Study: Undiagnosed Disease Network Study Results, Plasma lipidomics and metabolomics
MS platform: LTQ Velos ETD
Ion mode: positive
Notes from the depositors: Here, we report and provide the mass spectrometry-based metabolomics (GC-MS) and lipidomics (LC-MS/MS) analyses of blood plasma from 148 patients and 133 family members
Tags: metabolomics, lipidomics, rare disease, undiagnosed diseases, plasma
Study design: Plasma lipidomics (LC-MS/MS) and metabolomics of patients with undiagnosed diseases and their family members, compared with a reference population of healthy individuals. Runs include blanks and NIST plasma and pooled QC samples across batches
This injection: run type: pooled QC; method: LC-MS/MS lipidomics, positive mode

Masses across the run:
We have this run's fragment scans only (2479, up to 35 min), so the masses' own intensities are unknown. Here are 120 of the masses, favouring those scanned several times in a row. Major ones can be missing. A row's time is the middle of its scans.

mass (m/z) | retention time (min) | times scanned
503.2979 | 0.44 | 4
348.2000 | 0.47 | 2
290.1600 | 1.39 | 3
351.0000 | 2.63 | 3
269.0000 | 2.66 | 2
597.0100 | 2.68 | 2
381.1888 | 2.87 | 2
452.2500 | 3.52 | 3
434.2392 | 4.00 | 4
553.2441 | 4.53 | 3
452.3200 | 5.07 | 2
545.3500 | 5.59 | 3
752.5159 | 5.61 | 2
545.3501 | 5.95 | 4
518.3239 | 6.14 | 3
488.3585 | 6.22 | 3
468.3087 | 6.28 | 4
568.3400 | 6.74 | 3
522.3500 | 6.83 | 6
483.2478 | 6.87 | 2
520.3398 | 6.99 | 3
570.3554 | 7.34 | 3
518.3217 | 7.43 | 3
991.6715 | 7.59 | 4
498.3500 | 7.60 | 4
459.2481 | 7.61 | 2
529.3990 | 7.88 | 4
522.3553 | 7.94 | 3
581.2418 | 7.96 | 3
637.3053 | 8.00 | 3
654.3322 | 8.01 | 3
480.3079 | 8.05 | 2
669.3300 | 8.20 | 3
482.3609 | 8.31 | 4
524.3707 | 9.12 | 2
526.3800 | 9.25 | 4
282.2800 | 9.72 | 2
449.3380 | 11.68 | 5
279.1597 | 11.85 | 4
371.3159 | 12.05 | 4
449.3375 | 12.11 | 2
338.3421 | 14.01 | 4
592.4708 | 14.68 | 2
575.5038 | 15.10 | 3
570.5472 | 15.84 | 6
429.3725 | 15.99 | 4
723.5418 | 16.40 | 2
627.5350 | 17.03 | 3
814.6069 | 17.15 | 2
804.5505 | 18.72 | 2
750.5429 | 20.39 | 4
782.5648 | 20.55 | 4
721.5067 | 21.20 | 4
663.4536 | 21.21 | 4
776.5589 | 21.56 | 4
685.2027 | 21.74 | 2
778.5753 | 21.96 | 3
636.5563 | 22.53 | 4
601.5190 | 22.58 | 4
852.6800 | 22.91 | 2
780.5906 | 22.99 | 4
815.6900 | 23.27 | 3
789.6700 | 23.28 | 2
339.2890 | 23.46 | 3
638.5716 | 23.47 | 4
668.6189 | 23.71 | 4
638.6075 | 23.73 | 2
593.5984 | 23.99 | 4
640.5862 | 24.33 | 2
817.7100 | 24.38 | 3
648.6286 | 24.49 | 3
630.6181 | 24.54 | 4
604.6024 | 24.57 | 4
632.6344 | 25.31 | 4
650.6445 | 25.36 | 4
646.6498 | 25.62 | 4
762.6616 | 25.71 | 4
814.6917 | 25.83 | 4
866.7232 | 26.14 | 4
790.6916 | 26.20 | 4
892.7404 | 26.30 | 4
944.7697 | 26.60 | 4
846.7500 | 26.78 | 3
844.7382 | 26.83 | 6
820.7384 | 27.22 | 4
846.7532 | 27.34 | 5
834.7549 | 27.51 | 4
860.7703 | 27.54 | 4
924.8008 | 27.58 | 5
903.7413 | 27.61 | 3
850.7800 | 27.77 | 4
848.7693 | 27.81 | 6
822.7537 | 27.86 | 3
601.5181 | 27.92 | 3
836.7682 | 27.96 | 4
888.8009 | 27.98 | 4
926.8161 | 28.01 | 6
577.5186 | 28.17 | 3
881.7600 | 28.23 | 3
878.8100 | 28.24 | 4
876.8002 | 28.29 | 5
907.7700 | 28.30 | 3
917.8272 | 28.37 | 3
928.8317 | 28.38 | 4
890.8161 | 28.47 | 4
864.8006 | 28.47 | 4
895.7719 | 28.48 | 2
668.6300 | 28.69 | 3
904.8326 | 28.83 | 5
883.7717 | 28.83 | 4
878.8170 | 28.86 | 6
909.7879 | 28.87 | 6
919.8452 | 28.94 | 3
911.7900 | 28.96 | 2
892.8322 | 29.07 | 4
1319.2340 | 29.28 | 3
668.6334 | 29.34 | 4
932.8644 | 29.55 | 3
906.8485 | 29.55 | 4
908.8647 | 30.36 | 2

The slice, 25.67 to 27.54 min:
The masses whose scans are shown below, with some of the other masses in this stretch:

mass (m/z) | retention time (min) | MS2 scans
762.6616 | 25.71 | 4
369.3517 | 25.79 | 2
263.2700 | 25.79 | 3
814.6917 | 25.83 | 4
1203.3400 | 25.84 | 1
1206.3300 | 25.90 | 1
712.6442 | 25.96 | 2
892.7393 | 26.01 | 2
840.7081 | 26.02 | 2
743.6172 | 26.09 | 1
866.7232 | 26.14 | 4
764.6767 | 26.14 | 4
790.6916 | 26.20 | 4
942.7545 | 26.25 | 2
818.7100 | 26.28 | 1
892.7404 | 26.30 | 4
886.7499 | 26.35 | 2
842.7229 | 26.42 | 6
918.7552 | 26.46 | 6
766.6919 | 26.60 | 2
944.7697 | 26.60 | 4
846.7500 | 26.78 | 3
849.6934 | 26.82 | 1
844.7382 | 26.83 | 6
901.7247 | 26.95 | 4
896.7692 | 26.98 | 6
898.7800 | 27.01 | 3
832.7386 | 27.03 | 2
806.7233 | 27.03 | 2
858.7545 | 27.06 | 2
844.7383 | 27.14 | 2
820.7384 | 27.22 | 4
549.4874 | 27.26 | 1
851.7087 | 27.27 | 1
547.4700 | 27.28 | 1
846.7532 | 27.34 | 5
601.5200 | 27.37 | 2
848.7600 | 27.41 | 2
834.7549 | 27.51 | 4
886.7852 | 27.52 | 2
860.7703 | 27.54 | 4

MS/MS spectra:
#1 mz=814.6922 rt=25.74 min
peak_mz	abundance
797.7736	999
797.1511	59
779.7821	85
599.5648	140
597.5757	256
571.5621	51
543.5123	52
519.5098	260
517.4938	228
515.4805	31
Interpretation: Composition C51H92NO6+; not identified further. This scan alone may not settle the call. Much of the strong signal is not assigned to this ion.

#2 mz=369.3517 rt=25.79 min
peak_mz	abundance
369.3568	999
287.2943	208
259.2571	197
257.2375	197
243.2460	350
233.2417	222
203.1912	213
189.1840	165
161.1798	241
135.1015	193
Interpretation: Small ions: 135.1015 C6H15O3+. No formula scored well. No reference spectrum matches.

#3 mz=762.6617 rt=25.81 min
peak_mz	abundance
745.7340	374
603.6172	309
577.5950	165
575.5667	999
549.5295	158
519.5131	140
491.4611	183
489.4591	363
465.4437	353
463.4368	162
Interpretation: Tentative composition C47H88NO6+.

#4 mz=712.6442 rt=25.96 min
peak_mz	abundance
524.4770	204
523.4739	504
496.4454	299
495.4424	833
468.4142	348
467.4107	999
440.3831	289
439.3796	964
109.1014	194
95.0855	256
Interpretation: Level 3: TG 40:0 | C43H82O6 | [M+NH4]+.
Annotated peaks: 95.0855: C7H11+ | 109.1014: C8H13+ | 439.3796: C27H51O4+ | 467.4107: C29H55O4+ | 495.4424: C31H59O4+ | 523.4739: C33H63O4+ (loss of C10H23NO2)

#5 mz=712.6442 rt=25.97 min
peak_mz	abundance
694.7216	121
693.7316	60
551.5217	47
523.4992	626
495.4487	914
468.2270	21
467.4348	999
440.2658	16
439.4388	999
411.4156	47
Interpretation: Tentative composition C43H86NO6+.

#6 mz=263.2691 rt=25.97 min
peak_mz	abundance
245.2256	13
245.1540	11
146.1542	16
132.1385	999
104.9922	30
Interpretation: Tentative composition C14H35N2O2+.
Annotated peaks: 132.1385: C7H18NO+ (loss of C7H17NO)

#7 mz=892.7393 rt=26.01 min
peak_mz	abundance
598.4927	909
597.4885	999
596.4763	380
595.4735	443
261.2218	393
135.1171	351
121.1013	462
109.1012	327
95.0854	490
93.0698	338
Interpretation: Lipid: TG 54:8 (C57H94O6, [M+NH4]+). Only the total of carbons and double bonds is known.
Annotated peaks: 93.0698: C7H9+ | 95.0854: C7H11+ | 109.1012: C8H13+ | 121.1013: C9H13+ | 135.1171: C10H15+ | 261.2218: C18H29O+ | 595.4735: C39H63O4+ | 597.4885: C39H65O4+

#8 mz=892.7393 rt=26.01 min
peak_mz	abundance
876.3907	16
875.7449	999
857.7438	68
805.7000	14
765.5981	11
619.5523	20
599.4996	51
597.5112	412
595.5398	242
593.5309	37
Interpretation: Tentative composition C57H98NO6+. This scan alone may not settle the call.

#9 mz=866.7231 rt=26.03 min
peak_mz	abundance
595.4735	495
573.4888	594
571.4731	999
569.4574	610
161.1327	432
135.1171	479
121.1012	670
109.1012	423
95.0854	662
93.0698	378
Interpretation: [M+NH4]+ of TG 52:7, C55H92O6 (rule-based lipid annotation). Sum composition; the individual chains are not resolved.
Annotated peaks: 93.0698: C7H9+ | 95.0854: C7H11+ | 109.1012: C8H13+ | 121.1012: C9H13+ | 135.1171: C10H15+ | 161.1327: C12H17+ | 569.4574: C37H61O4+ | 571.4731: C37H63O4+ | 573.4888: C37H65O4+ | 595.4735: C39H63O4+

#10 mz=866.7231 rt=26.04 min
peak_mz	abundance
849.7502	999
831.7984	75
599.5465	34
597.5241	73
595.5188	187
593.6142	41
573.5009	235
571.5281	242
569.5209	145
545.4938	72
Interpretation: Tentative composition C55H96NO6+. This scan alone may not settle the call. Much of the strong signal is not assigned to this ion.

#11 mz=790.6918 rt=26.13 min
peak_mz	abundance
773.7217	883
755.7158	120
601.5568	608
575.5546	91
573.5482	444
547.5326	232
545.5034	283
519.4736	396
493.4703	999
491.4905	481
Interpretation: Composition C49H92NO6+; not identified further. This scan alone may not settle the call.

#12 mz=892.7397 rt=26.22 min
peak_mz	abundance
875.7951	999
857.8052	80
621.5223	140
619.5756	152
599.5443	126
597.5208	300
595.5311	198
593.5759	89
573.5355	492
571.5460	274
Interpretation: Tentative composition C57H98NO6+.

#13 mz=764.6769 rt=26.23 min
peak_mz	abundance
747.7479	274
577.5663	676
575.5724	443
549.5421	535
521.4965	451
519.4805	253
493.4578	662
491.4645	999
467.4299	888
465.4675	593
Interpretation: Composition C47H90NO6+; not identified further. This scan alone may not settle the call.

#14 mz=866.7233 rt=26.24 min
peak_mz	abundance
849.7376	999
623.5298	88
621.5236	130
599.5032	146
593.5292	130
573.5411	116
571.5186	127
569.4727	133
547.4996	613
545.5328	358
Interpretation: Tentative composition C55H96NO6+.

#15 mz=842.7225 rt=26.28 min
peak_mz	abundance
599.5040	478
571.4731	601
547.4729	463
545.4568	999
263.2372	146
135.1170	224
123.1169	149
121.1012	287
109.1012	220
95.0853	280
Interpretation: Level 3: TG 50:5 | C53H92O6 | [M+NH4]+. Sum composition; the individual chains are not resolved.
Annotated peaks: 95.0853: C7H11+ | 109.1012: C8H13+ | 121.1012: C9H13+ | 123.1169: C9H15+ | 135.1170: C10H15+ | 263.2372: C18H31O+ | 545.4568: C35H61O4+ | 547.4729: C35H63O4+ | 571.4731: C37H63O4+ | 599.5040: C39H67O4+

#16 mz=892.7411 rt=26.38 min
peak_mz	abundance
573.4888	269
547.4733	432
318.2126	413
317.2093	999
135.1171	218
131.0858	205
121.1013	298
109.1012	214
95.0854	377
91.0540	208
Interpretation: Composition C57H98NO6+; not identified further. Likely class: Glycerolipids.
Annotated peaks: 91.0540: C7H7+ | 95.0854: C7H11+ | 109.1012: C8H13+ | 121.1013: C9H13+ | 131.0858: C10H11+ | 135.1171: C10H15+ | 547.4733: C35H63O4+ | 573.4888: C37H65O4+

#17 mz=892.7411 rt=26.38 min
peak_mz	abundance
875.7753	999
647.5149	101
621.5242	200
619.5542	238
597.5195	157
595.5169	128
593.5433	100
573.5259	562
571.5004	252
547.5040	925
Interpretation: Tentative composition C57H98NO6+. This scan alone may not settle the call.

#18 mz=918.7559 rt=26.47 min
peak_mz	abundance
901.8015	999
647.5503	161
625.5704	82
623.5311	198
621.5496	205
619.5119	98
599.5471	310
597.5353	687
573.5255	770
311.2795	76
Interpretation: Tentative composition C59H100NO6+.
Annotated peaks: 573.5255: C38H69O3+ | 619.5119: C42H67O3+ | 621.5496: C42H71NO2+• | 625.5704: C46H73+ | 647.5503: C40H73NO5+•

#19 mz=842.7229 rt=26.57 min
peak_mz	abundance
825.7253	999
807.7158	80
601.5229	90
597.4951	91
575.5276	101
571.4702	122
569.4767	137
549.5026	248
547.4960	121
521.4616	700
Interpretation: Composition C53H96NO6+; not identified further. Likely class: Glycerolipids. This scan alone may not settle the call.
Annotated peaks: 521.4616: C36H59NO+• | 549.5026: C39H65O+ | 569.4767: C34H65O6+ | 571.4702: C37H63O4+ | 825.7253: C53H95NO5+•

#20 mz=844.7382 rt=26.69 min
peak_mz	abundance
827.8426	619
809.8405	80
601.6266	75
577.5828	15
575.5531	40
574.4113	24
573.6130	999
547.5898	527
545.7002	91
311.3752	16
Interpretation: Composition C53H98NO6+; not identified further. This scan alone may not settle the call.

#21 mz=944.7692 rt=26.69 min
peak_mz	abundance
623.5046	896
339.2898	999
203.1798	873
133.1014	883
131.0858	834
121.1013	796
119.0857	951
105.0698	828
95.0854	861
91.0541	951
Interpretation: Level 3: TG 58:10 | C61H98O6 | [M+NH4]+.
Annotated peaks: 91.0541: C7H7+ | 95.0854: C7H11+ | 105.0698: C8H9+ | 119.0857: C9H11+ | 121.1013: C9H13+ | 131.0858: C10H11+ | 133.1014: C10H13+ | 203.1798: C15H23+ | 339.2898: C21H39O3+ | 623.5046: C41H67O4+

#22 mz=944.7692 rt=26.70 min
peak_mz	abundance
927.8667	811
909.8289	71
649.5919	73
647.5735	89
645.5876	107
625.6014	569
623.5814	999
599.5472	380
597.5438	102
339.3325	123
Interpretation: Tentative composition C61H102NO6+.

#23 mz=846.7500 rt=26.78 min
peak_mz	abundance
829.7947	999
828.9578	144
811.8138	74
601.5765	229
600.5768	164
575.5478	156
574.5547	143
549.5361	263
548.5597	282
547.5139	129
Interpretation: Tentative composition C53H98NO6+. What was isolated is the M+2 isotope of that ion.

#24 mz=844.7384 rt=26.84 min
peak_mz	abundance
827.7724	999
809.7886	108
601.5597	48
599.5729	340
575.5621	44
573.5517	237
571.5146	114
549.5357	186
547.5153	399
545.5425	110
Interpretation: Composition C53H98NO6+; not identified further. This scan alone may not settle the call.

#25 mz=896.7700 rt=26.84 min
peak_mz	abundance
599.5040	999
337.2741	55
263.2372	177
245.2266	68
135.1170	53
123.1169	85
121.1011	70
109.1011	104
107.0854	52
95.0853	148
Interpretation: Lipid: TG 54:6 (C57H98O6, [M+NH4]+).
Annotated peaks: 95.0853: C7H11+ | 107.0854: C8H11+ | 109.1011: C8H13+ | 121.1011: C9H13+ | 123.1169: C9H15+ | 135.1170: C10H15+ | 245.2266: C18H29+ | 263.2372: C18H31O+ | 337.2741: C21H37O3+ | 599.5040: C39H67O4+

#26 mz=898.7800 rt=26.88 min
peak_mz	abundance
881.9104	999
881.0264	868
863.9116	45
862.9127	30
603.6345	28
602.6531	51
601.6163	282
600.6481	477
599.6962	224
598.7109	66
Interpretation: Tentative composition C57H102NO6+. What was isolated is the M+2 isotope of that ion.

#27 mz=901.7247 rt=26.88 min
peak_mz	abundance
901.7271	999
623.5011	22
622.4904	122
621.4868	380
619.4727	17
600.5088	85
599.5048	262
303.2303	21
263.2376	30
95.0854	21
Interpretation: Elutes with scan 25, and the two masses fit one molecule, C57H98O6, as [M+NH4]+ there and [M+Na]+ here. So this ion is probably C57H98NaO6+.
Annotated peaks: 95.0854: C7H11+ | 263.2376: C18H31O+ | 303.2303: C18H32NaO2+ | 599.5048: C39H67O4+ | 901.7271: precursor

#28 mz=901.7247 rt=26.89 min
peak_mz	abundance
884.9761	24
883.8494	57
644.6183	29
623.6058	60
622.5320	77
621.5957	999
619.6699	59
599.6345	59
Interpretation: Elutes with scan 25, and the two masses fit one molecule, C57H98O6, as [M+NH4]+ there and [M+Na]+ here. The ion is then C57H98NaO6+.

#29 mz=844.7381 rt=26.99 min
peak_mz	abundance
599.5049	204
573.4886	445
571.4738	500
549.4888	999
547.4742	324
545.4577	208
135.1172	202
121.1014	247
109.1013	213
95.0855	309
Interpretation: [M+NH4]+ of TG 50:4, C53H94O6 (rule-based lipid annotation).
Annotated peaks: 95.0855: C7H11+ | 109.1013: C8H13+ | 121.1014: C9H13+ | 135.1172: C10H15+ | 545.4577: C35H61O4+ | 547.4742: C35H63O4+ | 549.4888: C35H65O4+ | 571.4738: C37H63O4+ | 573.4886: C37H65O4+ | 599.5049: C39H67O4+

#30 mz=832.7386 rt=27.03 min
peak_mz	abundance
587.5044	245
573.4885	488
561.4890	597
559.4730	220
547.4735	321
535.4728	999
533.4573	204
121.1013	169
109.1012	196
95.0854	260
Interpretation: [M+NH4]+ of TG 49:3, C52H94O6 (rule-based lipid annotation).
Annotated peaks: 95.0854: C7H11+ | 109.1012: C8H13+ | 121.1013: C9H13+ | 533.4573: C34H61O4+ | 535.4728: C34H63O4+ | 547.4735: C35H63O4+ | 559.4730: C36H63O4+ | 561.4890: C36H65O4+ | 573.4885: C37H65O4+ | 587.5044: C38H67O4+

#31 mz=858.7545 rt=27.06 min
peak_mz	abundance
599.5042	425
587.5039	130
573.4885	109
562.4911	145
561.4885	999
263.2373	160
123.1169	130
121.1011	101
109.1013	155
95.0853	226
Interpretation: Level 3: TG 51:4 | C54H96O6 | [M+NH4]+. Only the total of carbons and double bonds is known.
Annotated peaks: 95.0853: C7H11+ | 109.1013: C8H13+ | 121.1011: C9H13+ | 123.1169: C9H15+ | 263.2373: C18H31O+ | 561.4885: C36H65O4+ | 573.4885: C37H65O4+ | 587.5039: C38H67O4+ | 599.5042: C39H67O4+

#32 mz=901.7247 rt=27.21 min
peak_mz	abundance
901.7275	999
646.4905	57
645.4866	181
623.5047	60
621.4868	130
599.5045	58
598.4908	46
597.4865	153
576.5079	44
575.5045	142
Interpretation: This mass peaks at the same time as that of scan 25, and together they fit one molecule, C57H98O6, as [M+NH4]+ there and [M+Na]+ here. The ion is then C57H98NaO6+.
Annotated peaks: 575.5045: C37H67O4+ | 599.5045: C39H67O4+ | 623.5047: C41H67O4+ | 645.4866: C41H66NaO4+ | 901.7275: precursor

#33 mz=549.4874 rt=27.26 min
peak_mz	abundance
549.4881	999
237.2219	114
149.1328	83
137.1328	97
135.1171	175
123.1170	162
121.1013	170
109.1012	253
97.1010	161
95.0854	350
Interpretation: Composition C35H65O4+; not identified further. Likely class: Glycerolipids.
Annotated peaks: 95.0854: C7H11+ | 97.1010: C7H13+ | 109.1012: C8H13+ | 121.1013: C9H13+ | 123.1170: C9H15+ | 135.1171: C10H15+ | 137.1328: C10H17+ | 149.1328: C11H17+ | 237.2219: C16H29O+ | 549.4881: precursor

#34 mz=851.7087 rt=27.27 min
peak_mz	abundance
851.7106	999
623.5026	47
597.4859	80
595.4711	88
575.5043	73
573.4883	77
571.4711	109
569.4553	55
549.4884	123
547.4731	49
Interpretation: C53H96NaO6+; most likely C53H96O6 as [M+Na]+. No structure assigned. Likely class: Glycerolipids.
Annotated peaks: 547.4731: C35H63O4+ | 595.4711: C37H64NaO4+ | 623.5026: C39H68NaO4+ | 851.7106: precursor

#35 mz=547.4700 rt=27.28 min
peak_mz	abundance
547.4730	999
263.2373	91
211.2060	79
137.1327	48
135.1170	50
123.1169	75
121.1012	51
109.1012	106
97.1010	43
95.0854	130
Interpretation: C35H63O4+; most likely C35H64O5 as [M+H-H2O]+. No structure assigned. Likely class: Glycerolipids.
Annotated peaks: 95.0854: C7H11+ | 97.1010: C7H13+ | 109.1012: C8H13+ | 121.1012: C9H13+ | 123.1169: C9H15+ | 135.1170: C10H15+ | 137.1327: C10H17+ | 211.2060: C14H27O+ | 263.2373: C18H31O+ | 547.4730: precursor

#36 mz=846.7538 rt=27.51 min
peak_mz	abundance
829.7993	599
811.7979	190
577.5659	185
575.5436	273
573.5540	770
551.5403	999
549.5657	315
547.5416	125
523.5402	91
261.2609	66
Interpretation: This mass peaks at the same time as that of scan 34, and the two masses fit one molecule, C53H96O6, as [M+Na]+ there and [M+NH4]+ here. The ion is then C53H100NO6+.

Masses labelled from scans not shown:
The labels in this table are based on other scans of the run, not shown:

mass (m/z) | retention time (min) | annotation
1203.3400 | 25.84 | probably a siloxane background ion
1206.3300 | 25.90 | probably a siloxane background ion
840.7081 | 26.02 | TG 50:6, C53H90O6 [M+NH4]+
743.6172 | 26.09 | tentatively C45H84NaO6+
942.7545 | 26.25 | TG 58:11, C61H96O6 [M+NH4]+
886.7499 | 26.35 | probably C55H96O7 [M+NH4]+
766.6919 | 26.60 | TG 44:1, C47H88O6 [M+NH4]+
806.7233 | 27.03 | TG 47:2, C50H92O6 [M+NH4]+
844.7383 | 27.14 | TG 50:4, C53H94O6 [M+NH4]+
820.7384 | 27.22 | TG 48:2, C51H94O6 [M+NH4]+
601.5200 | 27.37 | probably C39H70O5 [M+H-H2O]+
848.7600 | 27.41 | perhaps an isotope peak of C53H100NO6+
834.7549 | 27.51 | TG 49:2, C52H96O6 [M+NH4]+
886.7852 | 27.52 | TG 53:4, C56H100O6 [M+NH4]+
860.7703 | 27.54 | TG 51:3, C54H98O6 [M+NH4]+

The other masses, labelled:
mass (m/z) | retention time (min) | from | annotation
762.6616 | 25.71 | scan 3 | tentatively C47H88NO6+
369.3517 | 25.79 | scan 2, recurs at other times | not assigned (perhaps background, or a peak's tail)
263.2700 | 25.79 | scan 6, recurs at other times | tentatively C14H35N2O2+ (perhaps background, or a peak's tail)
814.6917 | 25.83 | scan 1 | probably C51H92NO6+ (the spectrum may be mixed)
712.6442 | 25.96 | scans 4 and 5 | TG 40:0, C43H82O6 [M+NH4]+
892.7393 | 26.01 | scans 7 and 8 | TG 54:8, C57H94O6 [M+NH4]+
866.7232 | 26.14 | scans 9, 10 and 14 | TG 52:7, C55H92O6 [M+NH4]+
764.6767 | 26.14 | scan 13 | probably C47H90NO6+
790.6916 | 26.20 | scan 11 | probably C49H92NO6+
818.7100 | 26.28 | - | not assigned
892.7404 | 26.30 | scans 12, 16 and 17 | tentatively C57H98NO6+
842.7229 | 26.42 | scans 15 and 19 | TG 50:5, C53H92O6 [M+NH4]+
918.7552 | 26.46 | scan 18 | tentatively C59H100NO6+
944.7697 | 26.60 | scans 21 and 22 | TG 58:10, C61H98O6 [M+NH4]+
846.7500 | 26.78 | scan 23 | perhaps an isotope peak of C53H98NO6+
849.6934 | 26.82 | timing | probably [M+Na]+ of the molecule that gives 844.7382 (TG 50:4)
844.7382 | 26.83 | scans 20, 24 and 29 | TG 50:4, C53H94O6 [M+NH4]+
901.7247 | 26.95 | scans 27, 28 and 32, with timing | probably [M+Na]+ of the molecule that gives 896.7692 (TG 54:6)
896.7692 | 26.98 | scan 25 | TG 54:6, C57H98O6 [M+NH4]+
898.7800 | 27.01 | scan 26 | perhaps an isotope peak of C57H102NO6+
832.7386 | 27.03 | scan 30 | TG 49:3, C52H94O6 [M+NH4]+
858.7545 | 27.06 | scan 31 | TG 51:4, C54H96O6 [M+NH4]+
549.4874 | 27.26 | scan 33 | C35H65O4+
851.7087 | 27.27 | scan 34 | probably C53H96O6 [M+Na]+
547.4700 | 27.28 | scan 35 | probably C35H64O5 [M+H-H2O]+
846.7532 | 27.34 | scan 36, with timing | probably [M+NH4]+ of the molecule that gives 851.7087 (C53H96O6)

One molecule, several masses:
- At 26.83 min, 2 masses probably come from one molecule, TG 50:4 (C53H94O6): 844.7382 [M+NH4]+ and 849.6934 [M+Na]+.
- At 26.98 min, 2 masses probably come from one molecule, TG 54:6 (C57H98O6): 896.7692 [M+NH4]+ and 901.7247 [M+Na]+.
- At 27.27 min, 2 masses probably come from one molecule, C53H96O6: 851.7087 [M+Na]+ and 846.7532 [M+NH4]+.